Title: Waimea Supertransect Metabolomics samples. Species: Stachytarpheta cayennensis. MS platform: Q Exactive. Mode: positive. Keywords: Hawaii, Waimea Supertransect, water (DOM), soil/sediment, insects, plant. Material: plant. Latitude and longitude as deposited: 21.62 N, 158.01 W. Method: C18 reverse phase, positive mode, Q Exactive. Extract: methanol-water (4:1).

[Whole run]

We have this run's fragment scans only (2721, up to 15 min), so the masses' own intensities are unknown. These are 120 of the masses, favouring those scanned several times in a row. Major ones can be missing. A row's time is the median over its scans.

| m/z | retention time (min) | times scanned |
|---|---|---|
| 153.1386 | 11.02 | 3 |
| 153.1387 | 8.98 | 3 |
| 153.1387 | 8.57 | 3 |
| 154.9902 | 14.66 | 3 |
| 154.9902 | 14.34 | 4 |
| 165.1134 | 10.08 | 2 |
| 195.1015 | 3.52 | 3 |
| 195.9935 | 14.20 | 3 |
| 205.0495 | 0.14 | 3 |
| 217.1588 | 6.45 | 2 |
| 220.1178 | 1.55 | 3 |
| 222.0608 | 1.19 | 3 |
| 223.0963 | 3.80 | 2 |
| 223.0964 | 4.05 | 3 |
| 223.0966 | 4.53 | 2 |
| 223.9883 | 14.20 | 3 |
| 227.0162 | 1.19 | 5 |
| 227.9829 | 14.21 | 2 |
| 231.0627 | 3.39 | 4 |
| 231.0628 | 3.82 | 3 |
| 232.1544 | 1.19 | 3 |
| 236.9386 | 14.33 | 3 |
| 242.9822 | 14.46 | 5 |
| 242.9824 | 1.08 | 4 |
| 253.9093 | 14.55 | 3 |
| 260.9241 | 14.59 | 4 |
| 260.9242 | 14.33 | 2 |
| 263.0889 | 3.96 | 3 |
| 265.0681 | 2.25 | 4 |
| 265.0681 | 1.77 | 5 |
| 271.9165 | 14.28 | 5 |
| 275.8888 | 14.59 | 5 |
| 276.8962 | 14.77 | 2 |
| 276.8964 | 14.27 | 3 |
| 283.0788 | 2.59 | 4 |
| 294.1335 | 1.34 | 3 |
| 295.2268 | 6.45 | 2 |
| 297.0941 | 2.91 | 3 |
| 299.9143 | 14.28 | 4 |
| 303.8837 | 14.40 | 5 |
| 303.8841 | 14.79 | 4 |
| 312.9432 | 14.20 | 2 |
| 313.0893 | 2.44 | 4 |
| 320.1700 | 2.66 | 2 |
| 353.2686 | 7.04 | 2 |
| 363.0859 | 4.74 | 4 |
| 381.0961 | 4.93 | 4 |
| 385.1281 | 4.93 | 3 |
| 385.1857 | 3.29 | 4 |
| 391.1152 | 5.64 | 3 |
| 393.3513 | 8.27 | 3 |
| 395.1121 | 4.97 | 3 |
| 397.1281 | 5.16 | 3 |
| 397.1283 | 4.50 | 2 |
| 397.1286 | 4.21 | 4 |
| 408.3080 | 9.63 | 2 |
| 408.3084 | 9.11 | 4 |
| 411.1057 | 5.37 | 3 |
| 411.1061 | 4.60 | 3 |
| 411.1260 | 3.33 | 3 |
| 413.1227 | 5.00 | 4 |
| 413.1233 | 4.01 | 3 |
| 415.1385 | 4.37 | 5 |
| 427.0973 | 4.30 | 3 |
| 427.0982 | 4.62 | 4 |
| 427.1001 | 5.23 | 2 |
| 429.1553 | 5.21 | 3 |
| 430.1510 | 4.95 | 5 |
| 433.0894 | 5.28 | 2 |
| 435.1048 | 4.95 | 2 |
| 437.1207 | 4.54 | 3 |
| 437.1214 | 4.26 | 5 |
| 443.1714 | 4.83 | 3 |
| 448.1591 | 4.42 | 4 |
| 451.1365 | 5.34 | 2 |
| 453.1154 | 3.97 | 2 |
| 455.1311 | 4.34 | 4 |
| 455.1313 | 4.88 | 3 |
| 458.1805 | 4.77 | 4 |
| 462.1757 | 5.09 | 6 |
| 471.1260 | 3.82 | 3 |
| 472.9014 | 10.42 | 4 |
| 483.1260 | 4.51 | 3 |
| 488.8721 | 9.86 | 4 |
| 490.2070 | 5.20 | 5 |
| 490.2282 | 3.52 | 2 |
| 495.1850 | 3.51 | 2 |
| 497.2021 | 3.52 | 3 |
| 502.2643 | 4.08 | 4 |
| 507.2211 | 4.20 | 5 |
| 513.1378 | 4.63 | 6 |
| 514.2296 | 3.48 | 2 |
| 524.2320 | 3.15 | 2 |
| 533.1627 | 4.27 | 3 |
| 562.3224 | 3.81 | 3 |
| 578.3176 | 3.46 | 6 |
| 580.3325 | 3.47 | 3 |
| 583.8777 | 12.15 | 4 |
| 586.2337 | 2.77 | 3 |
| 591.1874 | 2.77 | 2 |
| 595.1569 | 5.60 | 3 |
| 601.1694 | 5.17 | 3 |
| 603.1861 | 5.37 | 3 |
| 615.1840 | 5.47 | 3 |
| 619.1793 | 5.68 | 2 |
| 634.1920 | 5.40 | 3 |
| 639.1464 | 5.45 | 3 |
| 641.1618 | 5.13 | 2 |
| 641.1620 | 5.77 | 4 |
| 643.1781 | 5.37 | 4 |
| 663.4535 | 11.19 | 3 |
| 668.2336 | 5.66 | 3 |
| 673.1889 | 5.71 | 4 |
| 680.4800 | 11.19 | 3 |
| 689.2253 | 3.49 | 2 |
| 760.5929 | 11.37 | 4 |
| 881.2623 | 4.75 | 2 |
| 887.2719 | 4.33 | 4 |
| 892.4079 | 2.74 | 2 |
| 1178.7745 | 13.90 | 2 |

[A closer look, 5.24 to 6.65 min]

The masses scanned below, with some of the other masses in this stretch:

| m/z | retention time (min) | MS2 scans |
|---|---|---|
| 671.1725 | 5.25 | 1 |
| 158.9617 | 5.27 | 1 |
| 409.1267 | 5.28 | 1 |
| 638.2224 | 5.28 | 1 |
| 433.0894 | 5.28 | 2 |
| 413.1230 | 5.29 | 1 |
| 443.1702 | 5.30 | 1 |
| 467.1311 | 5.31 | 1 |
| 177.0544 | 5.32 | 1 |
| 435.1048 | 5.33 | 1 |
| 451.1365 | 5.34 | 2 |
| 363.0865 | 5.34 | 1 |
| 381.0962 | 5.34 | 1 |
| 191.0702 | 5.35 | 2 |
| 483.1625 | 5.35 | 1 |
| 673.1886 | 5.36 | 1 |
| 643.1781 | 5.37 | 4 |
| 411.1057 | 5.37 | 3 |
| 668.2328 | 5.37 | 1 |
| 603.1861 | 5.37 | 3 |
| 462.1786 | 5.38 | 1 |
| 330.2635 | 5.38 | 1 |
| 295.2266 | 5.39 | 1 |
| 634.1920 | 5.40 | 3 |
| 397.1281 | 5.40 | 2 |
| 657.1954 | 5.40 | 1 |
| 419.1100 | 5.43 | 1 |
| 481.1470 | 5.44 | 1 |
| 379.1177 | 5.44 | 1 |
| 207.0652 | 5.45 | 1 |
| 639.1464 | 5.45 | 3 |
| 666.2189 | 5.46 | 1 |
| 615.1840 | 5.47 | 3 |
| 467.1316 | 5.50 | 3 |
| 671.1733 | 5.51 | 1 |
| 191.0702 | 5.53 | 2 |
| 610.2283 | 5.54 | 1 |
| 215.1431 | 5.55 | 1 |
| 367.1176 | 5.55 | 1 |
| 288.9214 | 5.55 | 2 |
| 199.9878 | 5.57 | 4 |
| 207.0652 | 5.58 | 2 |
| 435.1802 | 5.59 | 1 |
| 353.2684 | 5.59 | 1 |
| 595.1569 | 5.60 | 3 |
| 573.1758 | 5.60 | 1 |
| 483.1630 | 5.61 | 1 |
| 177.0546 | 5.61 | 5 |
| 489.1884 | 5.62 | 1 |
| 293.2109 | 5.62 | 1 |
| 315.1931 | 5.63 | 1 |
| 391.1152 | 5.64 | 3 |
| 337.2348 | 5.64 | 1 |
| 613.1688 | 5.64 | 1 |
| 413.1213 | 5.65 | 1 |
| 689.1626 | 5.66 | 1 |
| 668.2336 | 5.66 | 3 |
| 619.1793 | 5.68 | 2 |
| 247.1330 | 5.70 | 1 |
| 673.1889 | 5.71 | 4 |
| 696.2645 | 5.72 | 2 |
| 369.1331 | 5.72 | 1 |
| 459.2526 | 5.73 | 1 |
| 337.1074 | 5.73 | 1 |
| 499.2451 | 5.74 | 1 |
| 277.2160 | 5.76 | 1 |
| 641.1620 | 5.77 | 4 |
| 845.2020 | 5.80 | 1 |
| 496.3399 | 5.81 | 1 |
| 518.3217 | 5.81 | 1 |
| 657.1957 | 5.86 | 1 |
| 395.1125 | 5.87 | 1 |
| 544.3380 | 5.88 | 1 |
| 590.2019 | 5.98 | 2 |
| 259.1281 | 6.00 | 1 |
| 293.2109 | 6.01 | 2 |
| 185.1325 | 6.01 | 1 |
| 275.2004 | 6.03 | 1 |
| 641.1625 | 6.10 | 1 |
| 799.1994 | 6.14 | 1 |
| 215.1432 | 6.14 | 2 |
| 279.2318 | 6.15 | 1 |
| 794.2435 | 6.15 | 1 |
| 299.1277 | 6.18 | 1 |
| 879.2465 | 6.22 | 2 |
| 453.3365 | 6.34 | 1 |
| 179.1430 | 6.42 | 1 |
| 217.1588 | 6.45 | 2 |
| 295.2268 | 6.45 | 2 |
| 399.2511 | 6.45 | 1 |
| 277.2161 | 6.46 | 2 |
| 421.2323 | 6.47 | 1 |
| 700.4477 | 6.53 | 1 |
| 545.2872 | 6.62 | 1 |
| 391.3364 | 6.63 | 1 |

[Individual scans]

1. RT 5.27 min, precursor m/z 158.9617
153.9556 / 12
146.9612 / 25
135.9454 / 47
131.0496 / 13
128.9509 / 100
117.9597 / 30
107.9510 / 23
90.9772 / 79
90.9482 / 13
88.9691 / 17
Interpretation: Reads as salt cluster ion.

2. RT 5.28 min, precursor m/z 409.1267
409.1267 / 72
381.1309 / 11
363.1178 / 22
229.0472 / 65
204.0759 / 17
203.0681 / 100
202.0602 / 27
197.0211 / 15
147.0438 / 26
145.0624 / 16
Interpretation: Likely formula C21H22O7 ([M+Na]+, ion C21H22NaO7+).
Peaks:
- 409.1267 C21H22NaO7+ precursor
- 381.1309 C20H22NaO6+ loss of CO
- 229.0472 C11H10NaO4+
- 204.0759 C10H13NaO3+•
- 203.0681 C10H12NaO3+
- 202.0602 C10H11NaO3+•
- 197.0211 C10H6NaO3+
- 147.0438 C9H7O2+
- 145.0624 C8H10NaO+

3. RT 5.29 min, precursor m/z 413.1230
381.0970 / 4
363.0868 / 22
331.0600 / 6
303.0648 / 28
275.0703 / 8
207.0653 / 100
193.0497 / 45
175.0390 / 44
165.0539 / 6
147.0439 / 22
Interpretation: Ion formula probably C22H21O8+.
Peaks:
- 363.0868 C21H15O6+
- 331.0600 C20H11O5+
- 303.0648 C19H11O4+
- 275.0703 C18H11O3+
- 207.0653 C11H11O4+
- 193.0497 C10H9O4+
- 175.0390 C10H7O3+
- 147.0439 C9H7O2+

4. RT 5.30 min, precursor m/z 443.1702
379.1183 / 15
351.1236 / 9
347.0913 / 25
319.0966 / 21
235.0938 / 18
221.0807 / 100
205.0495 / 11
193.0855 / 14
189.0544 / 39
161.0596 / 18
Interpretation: Ion formula probably C24H27O8+.
Peaks:
- 379.1183 C22H19O6+
- 351.1236 C21H19O5+ loss of C3H8O3
- 347.0913 C21H15O5+
- 221.0807 C12H13O4+
- 205.0495 C11H9O4+
- 193.0855 C11H13O3+
- 189.0544 C11H9O3+
- 161.0596 C10H9O2+

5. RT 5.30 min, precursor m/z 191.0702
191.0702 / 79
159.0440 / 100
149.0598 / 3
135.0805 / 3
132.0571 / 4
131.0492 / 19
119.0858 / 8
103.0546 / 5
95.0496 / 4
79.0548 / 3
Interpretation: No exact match. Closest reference: Sinapyl alcohol, COc1cc(C=CCO)cc(OC)c1O ([M+H-H2O]+ 193.0859), shifted by -2.0157 (-H2). (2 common, 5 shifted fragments) Ion formula C11H11O3+. The link is tentative.
Peaks:
- 191.0702 C11H11O3+ precursor
- 159.0440 C10H7O2+ loss of CH4O
- 149.0598 C9H9O2+ loss of C2H2O
- 135.0805 C9H11O+ loss of C2O2
- 131.0492 C9H7O+ loss of C2H4O2
- 119.0858 C9H11+ loss of C2O3
- 103.0546 C8H7+ loss of C3H4O3
- 95.0496 C6H7O+ loss of C5H4O2
- 79.0548 C6H7+

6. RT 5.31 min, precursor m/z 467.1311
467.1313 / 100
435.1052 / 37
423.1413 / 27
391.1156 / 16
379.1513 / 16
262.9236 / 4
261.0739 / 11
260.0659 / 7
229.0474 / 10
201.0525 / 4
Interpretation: Composition C23H24NaO9+; not identified further.
Peaks:
- 467.1313 C23H24NaO9+ precursor
- 435.1052 C22H20NaO8+ loss of CH4O
- 423.1413 C22H24NaO7+ loss of CO2
- 391.1156 C21H20NaO6+ loss of C2H4O3
- 379.1513 C21H24NaO5+ loss of C2O4
- 261.0739 C12H14NaO5+
- 260.0659 C12H13NaO5+•
- 229.0474 C11H10NaO4+
- 201.0525 C10H10NaO3+

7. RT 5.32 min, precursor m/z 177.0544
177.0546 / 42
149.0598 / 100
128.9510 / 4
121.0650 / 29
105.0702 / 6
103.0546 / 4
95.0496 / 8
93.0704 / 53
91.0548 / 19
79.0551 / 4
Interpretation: Composition C10H9O3+; not identified further. Likely class: Benzofurans.
Peaks:
- 177.0546 C10H9O3+ precursor
- 149.0598 C9H9O2+ loss of CO
- 121.0650 C8H9O+ loss of C2O2
- 105.0702 C8H9+ loss of C2O3
- 103.0546 C8H7+ loss of C2H2O3
- 95.0496 C6H7O+ loss of C4H2O2
- 93.0704 C7H9+ loss of C3O3
- 91.0548 C7H7+ loss of C3H2O3

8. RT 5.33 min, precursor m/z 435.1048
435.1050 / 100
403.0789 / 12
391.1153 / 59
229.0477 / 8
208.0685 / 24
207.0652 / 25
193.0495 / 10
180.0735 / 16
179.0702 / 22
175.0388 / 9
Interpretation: Likely formula C22H20O8 ([M+Na]+, ion C22H20NaO8+).
Possible structures for C22H20O8 [M+Na]+ (probability):
- 11% COC(=O)C1C(c2ccc3c(c2)OCO3)C(C(=O)OC)C1c1ccc2c(c1)OCO2
- 6% COc1cc(OC)c2c(c1)OC(=O)C1C3C(=O)Oc4cc(OC)cc(OC)c4C3C21
- 4% COC(=O)C(=Cc1ccc(OC)c(OC)c1)C(=Cc1ccc2c(c1)OCO2)C(=O)O
- 79% not listed
Peaks:
- 435.1050 C22H20NaO8+ precursor
- 403.0789 C21H16NaO7+ loss of CH4O
- 391.1153 C21H20NaO6+ loss of CO2
- 229.0477 C11H10NaO4+
- 207.0652 C11H11O4+
- 193.0495 C10H9O4+
- 179.0702 C10H11O3+
- 175.0388 C10H7O3+

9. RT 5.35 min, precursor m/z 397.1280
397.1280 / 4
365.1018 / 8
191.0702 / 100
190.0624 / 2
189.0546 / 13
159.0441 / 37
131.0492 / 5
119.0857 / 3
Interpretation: Composition C22H21O7+; not identified further.
Peaks:
- 397.1280 C22H21O7+ precursor
- 365.1018 C21H17O6+ loss of CH4O
- 191.0702 C11H11O3+
- 189.0546 C11H9O3+
- 159.0441 C10H7O2+
- 131.0492 C9H7O+

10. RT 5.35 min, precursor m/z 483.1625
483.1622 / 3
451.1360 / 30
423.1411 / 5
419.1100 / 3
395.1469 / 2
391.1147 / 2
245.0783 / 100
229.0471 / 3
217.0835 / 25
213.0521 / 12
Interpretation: Ion formula probably C24H28NaO9+.
Possible structures for C24H28O9 [M+Na]+ (probability):
- 36% COC(=O)C=CC1=CC2C(=O)C(OC)(OC)C1C(C(=O)OC)C2c1ccc(OC)c(OC)c1
- 64% not listed
Peaks:
- 483.1622 C24H28NaO9+ precursor
- 451.1360 C23H24NaO8+ loss of CH4O
- 423.1411 C22H24NaO7+ loss of C2H4O2
- 245.0783 C12H14NaO4+
- 217.0835 C11H14NaO3+
- 213.0521 C11H10NaO3+

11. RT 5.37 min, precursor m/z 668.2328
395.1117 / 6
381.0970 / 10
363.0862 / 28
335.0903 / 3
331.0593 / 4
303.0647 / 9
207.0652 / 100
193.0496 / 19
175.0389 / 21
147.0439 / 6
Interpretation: Ion formula probably C34H38NO13+.
Peaks:
- 381.0970 C21H17O7+
- 363.0862 C21H15O6+
- 207.0652 C11H11O4+
- 193.0496 C10H9O4+
- 175.0389 C10H7O3+
- 147.0439 C9H7O2+

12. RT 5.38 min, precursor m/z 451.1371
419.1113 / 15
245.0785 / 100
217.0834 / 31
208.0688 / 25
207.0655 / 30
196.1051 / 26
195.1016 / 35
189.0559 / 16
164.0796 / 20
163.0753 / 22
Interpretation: Likely formula C23H24O8 ([M+Na]+, ion C23H24NaO8+). This scan alone may not settle the call.
Peaks:
- 419.1113 C22H20NaO7+ loss of CH4O
- 245.0785 C12H14NaO4+
- 217.0834 C11H14NaO3+
- 207.0655 C11H11O4+
- 195.1016 C11H15O3+
- 189.0559 C11H9O3+
- 163.0753 C10H11O2+

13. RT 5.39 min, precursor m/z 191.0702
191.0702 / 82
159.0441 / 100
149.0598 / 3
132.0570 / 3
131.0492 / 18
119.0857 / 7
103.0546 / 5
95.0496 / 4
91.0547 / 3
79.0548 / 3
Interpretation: Level 3: related to the [M+H-H2O]+ ion of Sinapyl alcohol, COc1cc(C=CCO)cc(OC)c1O, with -H2 (-2.0157 Da). 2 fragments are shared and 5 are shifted. Ion formula C11H11O3+. Treat the relationship as a lead only.
Peaks:
- 191.0702 C11H11O3+ precursor
- 159.0441 C10H7O2+ loss of CH4O
- 149.0598 C9H9O2+ loss of C2H2O
- 131.0492 C9H7O+ loss of C2H4O2
- 119.0857 C9H11+ loss of C2O3
- 103.0546 C8H7+ loss of C3H4O3
- 95.0496 C6H7O+ loss of C5H4O2
- 91.0547 C7H7+
- 79.0548 C6H7+

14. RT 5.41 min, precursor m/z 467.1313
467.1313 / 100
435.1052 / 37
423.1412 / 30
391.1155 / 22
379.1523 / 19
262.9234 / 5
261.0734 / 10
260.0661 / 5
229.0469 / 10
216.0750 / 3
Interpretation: Likely formula C23H24O9 ([M+Na]+, ion C23H24NaO9+).
Peaks:
- 467.1313 C23H24NaO9+ precursor
- 435.1052 C22H20NaO8+ loss of CH4O
- 423.1412 C22H24NaO7+ loss of CO2
- 391.1155 C21H20NaO6+ loss of C2H4O3
- 379.1523 C21H24NaO5+ loss of C2O4
- 261.0734 C12H14NaO5+
- 260.0661 C12H13NaO5+•
- 229.0469 C11H10NaO4+

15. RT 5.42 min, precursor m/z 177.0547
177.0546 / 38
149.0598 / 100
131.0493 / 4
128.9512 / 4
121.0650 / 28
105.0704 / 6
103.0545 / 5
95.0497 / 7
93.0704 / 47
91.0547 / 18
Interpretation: Composition C10H9O3+; not identified further. Likely class: Benzofurans.
Peaks:
- 177.0546 C10H9O3+ precursor
- 149.0598 C9H9O2+ loss of CO
- 121.0650 C8H9O+ loss of C2O2
- 105.0704 C8H9+ loss of C2O3
- 103.0545 C8H7+ loss of C2H2O3
- 95.0497 C6H7O+ loss of C4H2O2
- 93.0704 C7H9+ loss of C3O3
- 91.0547 C7H7+ loss of C3H2O3

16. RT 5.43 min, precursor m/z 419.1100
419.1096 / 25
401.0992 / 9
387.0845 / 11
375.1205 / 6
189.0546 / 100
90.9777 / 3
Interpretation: Likely formula C22H20O7 ([M+Na]+, ion C22H20NaO7+).
Peaks:
- 419.1096 C22H20NaO7+ precursor
- 401.0992 C22H18NaO6+ loss of H2O
- 387.0845 C21H16NaO6+ loss of CH4O
- 375.1205 C21H20NaO5+ loss of CO2
- 189.0546 C11H9O3+

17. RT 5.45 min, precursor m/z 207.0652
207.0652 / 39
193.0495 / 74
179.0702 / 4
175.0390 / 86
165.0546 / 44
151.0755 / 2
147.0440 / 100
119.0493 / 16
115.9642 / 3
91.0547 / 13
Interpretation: Composition C11H11O4+; not identified further.
Peaks:
- 207.0652 C11H11O4+ precursor
- 193.0495 C10H9O4+ loss of CH2
- 179.0702 C10H11O3+ loss of CO
- 175.0390 C10H7O3+ loss of CH4O
- 165.0546 C9H9O3+ loss of C2H2O
- 147.0440 C9H7O2+ loss of C2H4O2
- 119.0493 C8H7O+ loss of C3H4O3
- 91.0547 C7H7+

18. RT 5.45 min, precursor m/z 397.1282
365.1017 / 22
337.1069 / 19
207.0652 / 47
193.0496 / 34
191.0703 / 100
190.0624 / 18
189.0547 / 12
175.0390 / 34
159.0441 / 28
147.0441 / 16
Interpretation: Appears at about the same time as scan 16, and together they fit one molecule, C22H20O7, as [M+Na]+ there and [M+H]+ here. So this ion is probably C22H21O7+.
Possible structures for C22H20O7 [M+H]+ (probability):
- 13% Preussomerin YT2, COC1CCC23Oc4cccc5c4C(Oc4ccc(O)c1c42)(O3)C(OC)CC5=O
- 3% COC(=O)C1=COC2OC3C(=Cc4ccc(C)c(OC)c4)C(=O)OC34C=CC1C24
- 84% not listed
Peaks:
- 365.1017 C21H17O6+ loss of CH4O
- 337.1069 C20H17O5+ loss of C2H4O2
- 207.0652 C11H11O4+
- 193.0496 C10H9O4+
- 191.0703 C11H11O3+
- 190.0624 C11H10O3+•
- 189.0547 C11H9O3+
- 175.0390 C10H7O3+
- 159.0441 C10H7O2+
- 147.0441 C9H7O2+

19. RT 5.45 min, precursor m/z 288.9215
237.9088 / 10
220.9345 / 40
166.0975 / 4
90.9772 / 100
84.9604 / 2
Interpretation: Reads as inorganic or metal-containing ion.

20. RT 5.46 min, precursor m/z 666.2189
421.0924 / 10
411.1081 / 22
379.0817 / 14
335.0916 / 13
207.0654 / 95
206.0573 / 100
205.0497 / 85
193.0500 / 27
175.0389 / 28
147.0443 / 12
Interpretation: Ion formula probably C34H36NO13+. Another ion of the same compound would help confirm this.
Peaks:
- 421.0924 C23H17O8+
- 411.1081 C22H19O8+
- 379.0817 C21H15O7+
- 335.0916 C20H15O5+
- 207.0654 C11H11O4+
- 206.0573 C11H10O4+•
- 205.0497 C11H9O4+
- 193.0500 C10H9O4+
- 175.0389 C10H7O3+
- 147.0443 C9H7O2+

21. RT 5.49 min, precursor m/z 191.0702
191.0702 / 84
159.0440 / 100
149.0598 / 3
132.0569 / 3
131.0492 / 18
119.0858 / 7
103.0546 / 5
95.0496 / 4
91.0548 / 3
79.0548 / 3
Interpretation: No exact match. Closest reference: Sinapyl alcohol, COc1cc(C=CCO)cc(OC)c1O ([M+H-H2O]+ 193.0859), shifted by -2.0157 (-H2). 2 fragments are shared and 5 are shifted. Ion formula C11H11O3+. Treat the relationship as a lead only.
Peaks:
- 191.0702 C11H11O3+ precursor
- 159.0440 C10H7O2+ loss of CH4O
- 149.0598 C9H9O2+ loss of C2H2O
- 131.0492 C9H7O+ loss of C2H4O2
- 119.0858 C9H11+ loss of C2O3
- 103.0546 C8H7+ loss of C3H4O3
- 95.0496 C6H7O+ loss of C5H4O2
- 91.0548 C7H7+
- 79.0548 C6H7+

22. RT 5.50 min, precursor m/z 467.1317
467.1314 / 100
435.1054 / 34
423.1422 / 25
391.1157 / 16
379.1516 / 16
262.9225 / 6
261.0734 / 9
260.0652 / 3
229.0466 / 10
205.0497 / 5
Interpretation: Likely formula C23H24O9 ([M+Na]+, ion C23H24NaO9+).
Peaks:
- 467.1314 C23H24NaO9+ precursor
- 435.1054 C22H20NaO8+ loss of CH4O
- 423.1422 C22H24NaO7+ loss of CO2
- 391.1157 C21H20NaO6+ loss of C2H4O3
- 379.1516 C21H24NaO5+ loss of C2O4
- 261.0734 C12H14NaO5+
- 260.0652 C12H13NaO5+•
- 229.0466 C11H10NaO4+
- 205.0497 C11H9O4+

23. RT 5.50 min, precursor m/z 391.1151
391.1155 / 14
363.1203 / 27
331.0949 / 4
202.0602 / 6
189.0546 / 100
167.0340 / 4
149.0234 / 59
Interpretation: Ion formula probably C21H20NaO6+. This scan alone may not settle the call.
Peaks:
- 391.1155 C21H20NaO6+ precursor
- 363.1203 C20H20NaO5+ loss of CO
- 189.0546 C11H9O3+
- 167.0340 C8H7O4+
- 149.0234 C8H5O3+

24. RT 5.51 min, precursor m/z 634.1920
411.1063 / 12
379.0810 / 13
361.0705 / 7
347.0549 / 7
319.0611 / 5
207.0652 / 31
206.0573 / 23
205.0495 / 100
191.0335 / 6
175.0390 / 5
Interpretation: Ion formula probably C33H32NO12+.
Peaks:
- 379.0810 C21H15O7+
- 361.0705 C21H13O6+
- 347.0549 C20H11O6+
- 319.0611 C19H11O5+
- 207.0652 C11H11O4+
- 206.0573 C11H10O4+•
- 205.0495 C11H9O4+
- 191.0335 C10H7O4+
- 175.0390 C10H7O3+

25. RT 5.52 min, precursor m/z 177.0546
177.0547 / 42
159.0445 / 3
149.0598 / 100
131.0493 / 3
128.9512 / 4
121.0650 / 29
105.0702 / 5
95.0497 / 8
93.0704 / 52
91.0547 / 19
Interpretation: Composition C10H9O3+; not identified further. Likely class: Benzofurans. Possibly formed in the source.
Peaks:
- 177.0547 C10H9O3+ precursor
- 149.0598 C9H9O2+ loss of CO
- 121.0650 C8H9O+ loss of C2O2
- 105.0702 C8H9+ loss of C2O3
- 95.0497 C6H7O+ loss of C4H2O2
- 93.0704 C7H9+ loss of C3O3
- 91.0547 C7H7+ loss of C3H2O3

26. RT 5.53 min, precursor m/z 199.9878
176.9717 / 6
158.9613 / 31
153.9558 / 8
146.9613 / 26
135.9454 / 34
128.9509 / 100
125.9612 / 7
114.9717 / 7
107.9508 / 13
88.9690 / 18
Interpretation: Reads as inorganic or metal-containing ion.

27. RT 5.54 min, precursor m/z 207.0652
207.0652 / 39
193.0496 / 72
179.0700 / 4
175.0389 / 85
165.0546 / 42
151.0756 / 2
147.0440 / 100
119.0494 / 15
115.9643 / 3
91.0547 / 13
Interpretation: Composition C11H11O4+; not identified further.
Peaks:
- 207.0652 C11H11O4+ precursor
- 193.0496 C10H9O4+ loss of CH2
- 175.0389 C10H7O3+ loss of CH4O
- 165.0546 C9H9O3+ loss of C2H2O
- 147.0440 C9H7O2+ loss of C2H4O2
- 119.0494 C8H7O+ loss of C3H4O3
- 91.0547 C7H7+

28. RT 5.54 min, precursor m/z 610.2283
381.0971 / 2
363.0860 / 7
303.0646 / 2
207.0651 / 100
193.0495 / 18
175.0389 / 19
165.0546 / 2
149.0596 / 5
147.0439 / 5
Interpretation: Ion formula probably C32H36NO11+.
Peaks:
- 363.0860 C21H15O6+
- 207.0651 C11H11O4+
- 193.0495 C10H9O4+
- 175.0389 C10H7O3+
- 149.0596 C9H9O2+
- 147.0439 C9H7O2+

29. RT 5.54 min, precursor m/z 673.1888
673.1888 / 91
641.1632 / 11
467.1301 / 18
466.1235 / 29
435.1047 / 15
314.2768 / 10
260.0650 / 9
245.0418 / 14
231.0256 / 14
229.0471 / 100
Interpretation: Likely formula C34H34O13 ([M+Na]+, ion C34H34NaO13+).
Peaks:
- 673.1888 C34H34NaO13+ precursor
- 641.1632 C33H30NaO12+ loss of CH4O
- 467.1301 C32H19O4+
- 466.1235 C23H23NaO9+•
- 435.1047 C22H20NaO8+
- 245.0418 C11H10NaO5+
- 229.0471 C11H10NaO4+

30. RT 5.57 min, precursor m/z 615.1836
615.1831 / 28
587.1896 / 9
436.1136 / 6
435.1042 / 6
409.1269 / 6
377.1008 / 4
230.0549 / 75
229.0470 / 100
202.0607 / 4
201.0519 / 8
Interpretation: Ion formula probably C32H32NaO11+.
Peaks:
- 615.1831 C32H32NaO11+ precursor
- 587.1896 C31H32NaO10+ loss of CO
- 409.1269 C21H22NaO7+
- 230.0549 C11H11NaO4+•
- 229.0470 C11H10NaO4+
- 201.0519 C10H10NaO3+

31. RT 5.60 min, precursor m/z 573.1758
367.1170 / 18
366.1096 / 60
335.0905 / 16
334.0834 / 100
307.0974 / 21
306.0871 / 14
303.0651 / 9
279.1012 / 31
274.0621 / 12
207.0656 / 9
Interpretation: Likely formula C32H28O10 ([M+H]+, ion C32H29O10+). Another ion of the same compound would help confirm this.
Peaks:
- 366.1096 C21H18O6+•
- 334.0834 C20H14O5+•
- 307.0974 C19H15O4+
- 303.0651 C19H11O4+
- 279.1012 C18H15O3+
- 274.0621 C18H10O3+•
- 207.0656 C11H11O4+

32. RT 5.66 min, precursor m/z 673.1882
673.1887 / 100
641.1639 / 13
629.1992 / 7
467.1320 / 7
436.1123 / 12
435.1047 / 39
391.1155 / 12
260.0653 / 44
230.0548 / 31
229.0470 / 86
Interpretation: Likely formula C34H34O13 ([M+Na]+, ion C34H34NaO13+). Likely class: Benzene and substituted derivatives.
Peaks:
- 673.1887 C34H34NaO13+ precursor
- 641.1639 C33H30NaO12+ loss of CH4O
- 629.1992 C33H34NaO11+ loss of CO2
- 467.1320 C23H24NaO9+
- 435.1047 C22H20NaO8+
- 391.1155 C21H20NaO6+
- 260.0653 C12H13NaO5+•
- 230.0548 C11H11NaO4+•
- 229.0470 C11H10NaO4+

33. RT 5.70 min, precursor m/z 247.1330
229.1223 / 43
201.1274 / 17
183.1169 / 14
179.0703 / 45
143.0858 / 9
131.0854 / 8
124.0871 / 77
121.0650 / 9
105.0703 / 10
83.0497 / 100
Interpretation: Composition C15H19O3+; not identified further.
Peaks:
- 229.1223 C15H17O2+ loss of H2O
- 201.1274 C14H17O+ loss of CH2O2
- 183.1169 C14H15+ loss of CH2O2 + H2O
- 179.0703 C10H11O3+ loss of C5H8
- 143.0858 C11H11+
- 131.0854 C10H11+
- 121.0650 C8H9O+
- 105.0703 C8H9+
- 83.0497 C5H7O+

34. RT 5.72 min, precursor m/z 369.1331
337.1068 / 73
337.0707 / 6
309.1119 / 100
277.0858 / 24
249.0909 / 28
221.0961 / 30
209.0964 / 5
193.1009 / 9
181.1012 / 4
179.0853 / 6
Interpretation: Likely formula C21H20O6 ([M+H]+, ion C21H21O6+).
Peaks:
- 337.1068 C20H17O5+ loss of CH4O
- 309.1119 C19H17O4+ loss of C2H4O2
- 277.0858 C18H13O3+ loss of C3H8O3
- 249.0909 C17H13O2+
- 221.0961 C16H13O+
- 209.0964 C15H13O+
- 193.1009 C15H13+
- 181.1012 C14H13+
- 179.0853 C14H11+

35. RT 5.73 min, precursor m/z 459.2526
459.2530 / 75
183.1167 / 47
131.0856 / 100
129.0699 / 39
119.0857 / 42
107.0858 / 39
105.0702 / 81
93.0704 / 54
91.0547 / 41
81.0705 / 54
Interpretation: Tentative formulas, best first: C30H35O4+, score 0.83. Under C30H35O4+: fragment formulas: 183.1167 C14H15+, 131.0856 C10H11+, 129.0699 C10H9+, 119.0857 C9H11+, 107.0858 C8H11+, 105.0702 C8H9+, 93.0704 C7H9+, 91.0547 C7H7+, 81.0705 C6H9+. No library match.

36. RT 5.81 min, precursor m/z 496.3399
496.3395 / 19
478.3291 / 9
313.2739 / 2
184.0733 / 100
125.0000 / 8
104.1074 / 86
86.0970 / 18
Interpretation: LPC 16:0, C24H50NO7P, [M+H]+; lysophosphatidylcholine by its class-specific fragments.
Peaks:
- 496.3395 C24H51NO7P+ precursor
- 478.3291 C24H49NO6P+ loss of H2O
- 184.0733 C5H15NO4P+
- 125.0000 C2H6O4P+
- 104.1074 C5H14NO+
- 86.0970 C5H12N+

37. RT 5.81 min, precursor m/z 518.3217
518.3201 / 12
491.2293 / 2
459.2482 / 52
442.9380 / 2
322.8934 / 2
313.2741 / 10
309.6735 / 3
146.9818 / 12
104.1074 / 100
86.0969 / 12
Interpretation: Comes out with scan 36, and the two masses fit one molecule, C24H50NO7P, as [M+H]+ there and [M+Na]+ here. C24H50NO7P, seen as [M+Na]+: LPC 16:0. (lysophosphatidylcholine).
Peaks:
- 518.3201 C24H50NNaO7P+ precursor
- 459.2482 C21H41NaO7P+ loss of C3H9N
- 313.2741 C19H37O3+
- 146.9818 C2H5NaO4P+
- 104.1074 C5H14NO+
- 86.0969 C5H12N+

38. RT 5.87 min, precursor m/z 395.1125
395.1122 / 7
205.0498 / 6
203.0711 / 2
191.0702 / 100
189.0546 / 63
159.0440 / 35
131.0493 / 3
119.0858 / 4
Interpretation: Ion formula probably C22H19O7+.
Possible structures for C22H18O7 [M+H]+ (probability):
- 10% COC1CC(=O)c2cccc3c2C12Oc1cccc4c1C(O3)(O2)C(OC)CC4=O (in silico)
- 90% not listed
Peaks:
- 395.1122 C22H19O7+ precursor
- 205.0498 C11H9O4+
- 191.0702 C11H11O3+
- 189.0546 C11H9O3+
- 159.0440 C10H7O2+

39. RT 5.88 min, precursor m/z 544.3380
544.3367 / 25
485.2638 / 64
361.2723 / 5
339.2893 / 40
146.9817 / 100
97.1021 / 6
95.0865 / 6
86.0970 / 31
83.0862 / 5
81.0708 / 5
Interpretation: Likely formula C26H52NO7P ([M+Na]+, ion C26H52NNaO7P+). Likely class: Glycerophospholipids.
Peaks:
- 544.3367 C26H52NNaO7P+ precursor
- 485.2638 C23H43NaO7P+ loss of C3H9N
- 361.2723 C21H38NaO3+
- 339.2893 C21H39O3+
- 146.9817 C2H5NaO4P+
- 97.1021 C7H13+
- 95.0865 C7H11+
- 86.0970 C5H12N+
- 83.0862 C6H11+
- 81.0708 C6H9+

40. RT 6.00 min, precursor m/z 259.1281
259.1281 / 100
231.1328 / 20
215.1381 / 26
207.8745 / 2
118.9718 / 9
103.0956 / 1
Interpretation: Losses from the precursor: CO to 231.1328, CO2 to 215.1381. No confident formula. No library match.

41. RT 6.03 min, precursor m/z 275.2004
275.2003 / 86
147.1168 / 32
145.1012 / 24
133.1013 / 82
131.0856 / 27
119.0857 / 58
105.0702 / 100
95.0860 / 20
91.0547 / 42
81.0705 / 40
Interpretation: Composition C18H27O2+; not identified further. Likely class: Fatty Acyls.
Peaks:
- 275.2003 C18H27O2+ precursor
- 147.1168 C11H15+
- 145.1012 C11H13+
- 133.1013 C10H13+
- 131.0856 C10H11+
- 119.0857 C9H11+
- 105.0702 C8H9+
- 95.0860 C7H11+
- 91.0547 C7H7+
- 81.0705 C6H9+

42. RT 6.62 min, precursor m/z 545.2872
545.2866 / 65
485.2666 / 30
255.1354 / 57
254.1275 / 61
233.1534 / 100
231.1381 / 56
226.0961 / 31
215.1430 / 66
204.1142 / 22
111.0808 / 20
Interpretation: Losses from the precursor: C2H4O2 to 485.2666. By mass alone: 111.0808 C7H11O+. No confident formula. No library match.

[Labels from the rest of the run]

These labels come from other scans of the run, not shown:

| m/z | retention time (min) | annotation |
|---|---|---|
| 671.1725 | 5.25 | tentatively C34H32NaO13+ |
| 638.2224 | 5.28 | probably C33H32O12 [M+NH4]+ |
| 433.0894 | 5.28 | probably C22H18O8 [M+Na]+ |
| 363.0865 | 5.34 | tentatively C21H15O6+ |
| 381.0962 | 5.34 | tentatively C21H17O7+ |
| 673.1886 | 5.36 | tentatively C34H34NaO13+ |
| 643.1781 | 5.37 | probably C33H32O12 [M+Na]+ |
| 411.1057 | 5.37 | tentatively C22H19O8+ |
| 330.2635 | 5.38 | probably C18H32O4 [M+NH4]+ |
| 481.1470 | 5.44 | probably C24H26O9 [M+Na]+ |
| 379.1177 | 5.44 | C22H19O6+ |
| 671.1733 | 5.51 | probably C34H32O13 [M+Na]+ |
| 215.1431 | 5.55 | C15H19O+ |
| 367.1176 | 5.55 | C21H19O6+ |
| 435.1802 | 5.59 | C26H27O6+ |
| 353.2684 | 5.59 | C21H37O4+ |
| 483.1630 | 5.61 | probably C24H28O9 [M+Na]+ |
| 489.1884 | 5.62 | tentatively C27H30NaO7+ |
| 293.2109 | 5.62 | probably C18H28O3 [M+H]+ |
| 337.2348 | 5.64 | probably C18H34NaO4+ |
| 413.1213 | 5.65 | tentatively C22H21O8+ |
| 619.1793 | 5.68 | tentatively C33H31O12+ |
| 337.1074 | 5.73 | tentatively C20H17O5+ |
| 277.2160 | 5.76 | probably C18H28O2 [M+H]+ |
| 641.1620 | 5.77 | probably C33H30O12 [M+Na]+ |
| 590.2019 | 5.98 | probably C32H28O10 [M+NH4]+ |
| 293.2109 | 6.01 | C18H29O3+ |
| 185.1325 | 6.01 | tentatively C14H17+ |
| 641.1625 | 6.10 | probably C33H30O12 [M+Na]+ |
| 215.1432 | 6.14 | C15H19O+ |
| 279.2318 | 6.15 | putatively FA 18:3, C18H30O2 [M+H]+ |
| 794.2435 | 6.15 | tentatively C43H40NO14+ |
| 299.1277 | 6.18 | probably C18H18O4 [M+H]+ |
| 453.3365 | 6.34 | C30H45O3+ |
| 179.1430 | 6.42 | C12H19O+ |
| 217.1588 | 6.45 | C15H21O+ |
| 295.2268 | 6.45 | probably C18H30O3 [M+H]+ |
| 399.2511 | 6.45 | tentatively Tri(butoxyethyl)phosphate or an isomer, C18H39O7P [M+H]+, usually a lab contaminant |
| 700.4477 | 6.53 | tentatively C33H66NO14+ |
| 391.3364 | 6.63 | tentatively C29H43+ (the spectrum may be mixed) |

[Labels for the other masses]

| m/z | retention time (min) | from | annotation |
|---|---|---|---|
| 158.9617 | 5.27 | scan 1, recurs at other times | probably a salt cluster ion (perhaps background, or a peak's tail) |
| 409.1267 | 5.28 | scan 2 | probably C21H22O7 [M+Na]+ |
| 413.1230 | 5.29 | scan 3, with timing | probably [M+H]+ of the molecule that gives 435.1048 (C22H20O8) |
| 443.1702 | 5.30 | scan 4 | tentatively C24H27O8+ |
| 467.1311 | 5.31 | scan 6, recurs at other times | C23H24NaO9+ (perhaps background, or a peak's tail) |
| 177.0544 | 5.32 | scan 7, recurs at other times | C10H9O3+ (perhaps background, or a peak's tail) |
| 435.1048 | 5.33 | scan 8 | probably C22H20O8 [M+Na]+ |
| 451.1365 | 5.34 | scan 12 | probably C23H24O8 [M+Na]+ |
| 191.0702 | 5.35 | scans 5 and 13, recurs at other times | C11H11O3+ (perhaps background, or a peak's tail) |
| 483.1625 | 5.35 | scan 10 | tentatively C24H28NaO9+ |
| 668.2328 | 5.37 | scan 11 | tentatively C34H38NO13+ |
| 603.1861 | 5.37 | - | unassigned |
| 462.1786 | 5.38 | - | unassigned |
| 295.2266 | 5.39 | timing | probably [M+H-H2O]+ of the molecule that gives 330.2635 (C18H32O4) |
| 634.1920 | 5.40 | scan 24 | tentatively C33H32NO12+ |
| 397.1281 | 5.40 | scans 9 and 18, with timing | probably [M+H]+ of the molecule that gives 419.1100 (C22H20O7) |
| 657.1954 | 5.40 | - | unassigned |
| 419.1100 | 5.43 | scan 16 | probably C22H20O7 [M+Na]+ |
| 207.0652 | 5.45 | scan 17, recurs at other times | C11H11O4+ (perhaps background, or a peak's tail) |
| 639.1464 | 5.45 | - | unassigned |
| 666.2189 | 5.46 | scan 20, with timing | probably [M+NH4]+ of the molecule that gives 671.1733 (C34H32O13) |
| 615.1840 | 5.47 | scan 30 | tentatively C32H32NaO11+ |
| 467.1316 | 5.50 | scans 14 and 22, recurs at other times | probably C23H24O9 [M+Na]+ (perhaps background, or a peak's tail) |
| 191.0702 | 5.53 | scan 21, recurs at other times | C11H11O3+ (perhaps background, or a peak's tail) |
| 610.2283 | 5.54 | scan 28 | tentatively C32H36NO11+ |
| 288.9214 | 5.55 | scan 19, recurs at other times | probably an inorganic or metal-containing ion (perhaps background, or a peak's tail) |
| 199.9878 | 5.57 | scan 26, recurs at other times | probably an inorganic or metal-containing ion (perhaps background, or a peak's tail) |
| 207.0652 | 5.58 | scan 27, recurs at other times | C11H11O4+ (perhaps background, or a peak's tail) |
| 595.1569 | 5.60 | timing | probably [M+Na]+ of the molecule that gives 573.1758 (C32H28O10) |
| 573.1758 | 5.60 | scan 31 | probably C32H28O10 [M+H]+ |
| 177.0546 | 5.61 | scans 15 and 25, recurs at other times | C10H9O3+ (perhaps background, or a peak's tail) |
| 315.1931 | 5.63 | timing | probably [M+Na]+ of the molecule that gives 293.2109 (C18H28O3) |
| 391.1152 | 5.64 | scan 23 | tentatively C21H20NaO6+ |
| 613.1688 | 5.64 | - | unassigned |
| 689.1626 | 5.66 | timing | probably [M+K]+ of the molecule that gives 673.1889 (C34H34O13) |
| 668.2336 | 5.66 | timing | probably [M+NH4]+ of the molecule that gives 673.1889 (C34H34O13) |
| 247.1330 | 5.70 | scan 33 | C15H19O3+ |
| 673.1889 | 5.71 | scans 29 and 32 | probably C34H34O13 [M+Na]+ |
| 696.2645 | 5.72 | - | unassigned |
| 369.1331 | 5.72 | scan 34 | probably C21H20O6 [M+H]+ |
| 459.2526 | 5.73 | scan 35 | unassigned |
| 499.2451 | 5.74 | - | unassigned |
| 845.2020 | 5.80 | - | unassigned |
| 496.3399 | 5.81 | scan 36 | LPC 16:0, C24H50NO7P [M+H]+ |
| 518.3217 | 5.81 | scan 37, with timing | probably [M+Na]+ of the molecule that gives 496.3399 (LPC 16:0) |
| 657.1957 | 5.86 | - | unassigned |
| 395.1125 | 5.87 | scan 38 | tentatively C22H19O7+ |
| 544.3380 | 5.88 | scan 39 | probably C26H52NO7P [M+Na]+ |
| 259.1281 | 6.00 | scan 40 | unassigned |
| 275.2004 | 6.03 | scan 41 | C18H27O2+ |
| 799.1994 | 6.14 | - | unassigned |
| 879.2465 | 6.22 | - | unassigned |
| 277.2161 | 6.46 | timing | probably [M+H-H2O]+ of the molecule that gives 295.2268 (C18H30O3) |
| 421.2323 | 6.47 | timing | probably [M+Na]+ of the molecule that gives 399.2511 (tentatively Tri(butoxyethyl)phosphate or an isomer), usually a lab contaminant |
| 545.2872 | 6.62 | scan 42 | unassigned |

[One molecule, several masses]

- At 5.33 min, 2 masses probably come from one molecule, C22H20O8: 435.1048 [M+Na]+ and 413.1230 [M+H]+.
- At 5.38 min, 2 masses probably come from one molecule, C18H32O4: 330.2635 [M+NH4]+ and 295.2266 [M+H-H2O]+.
- At 5.43 min, 2 masses probably come from one molecule, C22H20O7: 419.1100 [M+Na]+ and 397.1281 [M+H]+.
- At 5.51 min, 2 masses probably come from one molecule, C34H32O13: 671.1733 [M+Na]+ and 666.2189 [M+NH4]+.
- At 5.60 min, 2 masses probably come from one molecule, C32H28O10: 573.1758 [M+H]+ and 595.1569 [M+Na]+.
- At 5.62 min, 2 masses probably come from one molecule, C18H28O3: 293.2109 [M+H]+ and 315.1931 [M+Na]+.
- At 5.71 min, 3 masses probably come from one molecule, C34H34O13: 673.1889 [M+Na]+, 668.2336 [M+NH4]+ and 689.1626 [M+K]+.
- At 5.81 min, 2 masses probably come from one molecule, LPC 16:0 (C24H50NO7P): 496.3399 [M+H]+ and 518.3217 [M+Na]+.
- At 6.45 min, 2 masses probably come from one molecule, C18H30O3: 295.2268 [M+H]+ and 277.2161 [M+H-H2O]+.
- At 6.45 min, 2 masses probably come from one molecule, tentatively Tri(butoxyethyl)phosphate or an isomer (C18H39O7P), usually a lab contaminant: 399.2511 [M+H]+ and 421.2323 [M+Na]+.